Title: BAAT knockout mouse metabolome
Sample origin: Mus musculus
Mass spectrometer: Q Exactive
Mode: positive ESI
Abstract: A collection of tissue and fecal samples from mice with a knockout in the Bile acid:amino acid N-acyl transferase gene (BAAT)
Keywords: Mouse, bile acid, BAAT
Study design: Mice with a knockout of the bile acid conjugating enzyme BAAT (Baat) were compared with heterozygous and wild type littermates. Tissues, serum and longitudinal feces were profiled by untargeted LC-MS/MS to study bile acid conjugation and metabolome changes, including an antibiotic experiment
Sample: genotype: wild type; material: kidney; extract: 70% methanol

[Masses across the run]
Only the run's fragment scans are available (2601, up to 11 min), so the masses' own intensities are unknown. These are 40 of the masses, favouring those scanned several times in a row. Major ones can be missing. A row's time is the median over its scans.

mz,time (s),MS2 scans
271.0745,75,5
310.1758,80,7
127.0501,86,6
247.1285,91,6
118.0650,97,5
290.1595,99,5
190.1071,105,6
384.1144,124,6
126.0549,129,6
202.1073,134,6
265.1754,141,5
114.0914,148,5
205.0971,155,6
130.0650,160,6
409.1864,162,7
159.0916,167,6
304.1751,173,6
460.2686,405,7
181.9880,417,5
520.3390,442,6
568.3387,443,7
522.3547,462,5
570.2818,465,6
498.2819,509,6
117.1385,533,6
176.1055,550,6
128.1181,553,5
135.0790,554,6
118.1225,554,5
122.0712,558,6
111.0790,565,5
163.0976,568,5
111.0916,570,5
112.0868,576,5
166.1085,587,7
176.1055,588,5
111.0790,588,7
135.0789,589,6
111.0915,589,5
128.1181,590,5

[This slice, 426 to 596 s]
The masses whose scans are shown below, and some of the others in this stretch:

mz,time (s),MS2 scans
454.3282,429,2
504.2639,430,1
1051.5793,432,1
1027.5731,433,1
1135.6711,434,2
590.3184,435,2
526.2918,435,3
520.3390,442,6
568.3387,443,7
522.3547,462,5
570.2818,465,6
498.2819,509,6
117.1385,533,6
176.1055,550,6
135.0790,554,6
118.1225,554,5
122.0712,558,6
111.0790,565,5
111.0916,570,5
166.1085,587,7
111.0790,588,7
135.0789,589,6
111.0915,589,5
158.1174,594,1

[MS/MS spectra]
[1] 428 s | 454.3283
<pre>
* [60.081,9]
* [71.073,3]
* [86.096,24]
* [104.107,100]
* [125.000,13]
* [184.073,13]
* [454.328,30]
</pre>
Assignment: Probably LPC O-14:0, C22H48NO6P, as [M+H]+.
Annotated peaks: 60.081 C3H10N+ | 86.096 C5H12N+ | 104.107 C5H14NO+ | 125.000 C2H6O4P+ | 184.073 C5H15NO4P+ | 454.328 precursor

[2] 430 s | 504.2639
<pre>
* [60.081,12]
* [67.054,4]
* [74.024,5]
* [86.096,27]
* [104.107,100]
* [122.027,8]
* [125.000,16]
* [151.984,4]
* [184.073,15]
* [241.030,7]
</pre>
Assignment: Best ion formula, uncertain: C24H43N2O5S2+. The selected precursor is its M+1 isotope peak.

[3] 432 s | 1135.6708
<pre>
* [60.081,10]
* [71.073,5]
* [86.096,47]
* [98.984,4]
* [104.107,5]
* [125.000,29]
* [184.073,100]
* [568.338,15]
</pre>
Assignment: Best ion formula, uncertain: C60H101N2O14P2+.
Annotated peaks: 60.081 C3H10N+ | 86.096 C5H12N+ | 98.984 H4O4P+ | 104.107 C5H14NO+ | 125.000 C2H6O4P+ | 184.073 C5H15NO4P+

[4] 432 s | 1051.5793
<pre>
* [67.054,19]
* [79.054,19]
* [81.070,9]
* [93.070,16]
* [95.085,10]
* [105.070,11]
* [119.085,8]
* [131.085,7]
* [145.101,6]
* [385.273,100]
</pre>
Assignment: Best ion formula, uncertain: C54H89N2O14P2+.
Annotated peaks: 67.054 C5H7+ | 79.054 C6H7+ | 81.070 C6H9+ | 93.070 C7H9+ | 95.085 C7H11+ | 105.070 C8H9+ | 119.085 C9H11+ | 131.085 C10H11+ | 145.101 C11H13+

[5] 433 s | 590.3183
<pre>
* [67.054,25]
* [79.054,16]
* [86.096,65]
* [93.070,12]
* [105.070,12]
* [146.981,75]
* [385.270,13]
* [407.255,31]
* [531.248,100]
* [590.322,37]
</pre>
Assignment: A weak lead: LPC 22:6, C30H50NO7P, [M+Na]+.
Annotated peaks: 67.054 C5H7+ | 79.054 C6H7+ | 86.096 C5H12N+ | 93.070 C7H9+ | 105.070 C8H9+ | 146.981 C2H5NaO4P+ | 531.248 C27H41NaO7P+ | 590.322 precursor

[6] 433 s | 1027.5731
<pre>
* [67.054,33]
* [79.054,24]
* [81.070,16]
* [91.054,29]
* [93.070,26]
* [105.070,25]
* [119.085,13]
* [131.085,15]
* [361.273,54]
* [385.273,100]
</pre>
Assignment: Low-mass fragments fit 131.085 C10H11+, 119.085 C9H11+, 105.070 C8H9+, 93.070 C7H9+, 91.054 C7H7+, 81.070 C6H9+, 79.054 C6H7+, 67.054 C5H7+. Possible markers: 91.054 (benzyl or tropylium). Formula: undetermined. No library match.

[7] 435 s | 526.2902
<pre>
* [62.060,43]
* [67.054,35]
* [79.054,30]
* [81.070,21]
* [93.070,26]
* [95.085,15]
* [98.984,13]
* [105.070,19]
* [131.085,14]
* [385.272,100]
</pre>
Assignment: LPE 22:6, C27H44NO7P, [M+H]+; lysophosphatidylethanolamine by its class-specific fragments.
Annotated peaks: 62.060 C2H8NO+ | 67.054 C5H7+ | 79.054 C6H7+ | 81.070 C6H9+ | 93.070 C7H9+ | 95.085 C7H11+ | 98.984 H4O4P+ | 105.070 C8H9+ | 131.085 C10H11+ | 385.272 C25H37O3+

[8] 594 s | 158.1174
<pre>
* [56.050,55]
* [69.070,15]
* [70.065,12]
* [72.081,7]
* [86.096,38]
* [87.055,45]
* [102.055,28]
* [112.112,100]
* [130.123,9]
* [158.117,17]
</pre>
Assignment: Likely formula C8H15NO2 ([M+H]+, ion C8H16NO2+).
Ranked candidates for C8H15NO2 [M+H]+: 2-(ethenylamino)-4-methylpentanoic acid, C=CNC(CC(C)C)C(=O)O 13% | 2-methyl-4-(2-methylpropyl)-1,3-oxazolidin-5-one, CC(C)CC1NC(C)OC1=O 4% | something else 83%
Annotated peaks: 56.050 C3H6N+ | 69.070 C5H9+ | 70.065 C4H8N+ | 72.081 C4H10N+ | 86.096 C5H12N+ | 102.055 C4H8NO2+ | 112.112 C7H14N+ | 130.123 C7H16NO+ | 158.117 precursor

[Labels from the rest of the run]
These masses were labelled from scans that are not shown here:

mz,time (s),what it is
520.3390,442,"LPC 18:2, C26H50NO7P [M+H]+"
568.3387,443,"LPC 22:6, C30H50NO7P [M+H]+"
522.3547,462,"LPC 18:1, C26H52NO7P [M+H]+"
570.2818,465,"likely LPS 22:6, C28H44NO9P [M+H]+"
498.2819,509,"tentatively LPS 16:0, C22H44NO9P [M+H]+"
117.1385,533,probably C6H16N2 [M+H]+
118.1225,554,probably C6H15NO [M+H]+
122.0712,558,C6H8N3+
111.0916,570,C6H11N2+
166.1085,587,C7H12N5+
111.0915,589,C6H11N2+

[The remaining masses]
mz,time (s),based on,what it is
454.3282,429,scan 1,"likely LPC O-14:0, C22H48NO6P [M+H]+"
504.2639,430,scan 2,perhaps an isotope peak of C24H43N2O5S2+
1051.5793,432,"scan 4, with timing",probably [2M+H]+ of the molecule that gives 526.2918 (LPE 22:6)
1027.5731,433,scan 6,unassigned
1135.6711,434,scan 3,tentatively C60H101N2O14P2+
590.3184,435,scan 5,"tentatively LPC 22:6, C30H50NO7P [M+Na]+"
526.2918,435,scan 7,"LPE 22:6, C27H44NO7P [M+H]+"
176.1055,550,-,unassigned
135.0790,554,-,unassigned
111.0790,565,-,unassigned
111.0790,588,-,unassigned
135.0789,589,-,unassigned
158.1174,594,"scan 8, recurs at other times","probably C8H15NO2 [M+H]+ (perhaps background, or a peak's tail)"

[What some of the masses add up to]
- At 435 s, 2 masses probably come from one molecule, LPE 22:6 (C27H44NO7P): 526.2918 [M+H]+ and 1051.5793 [2M+H]+.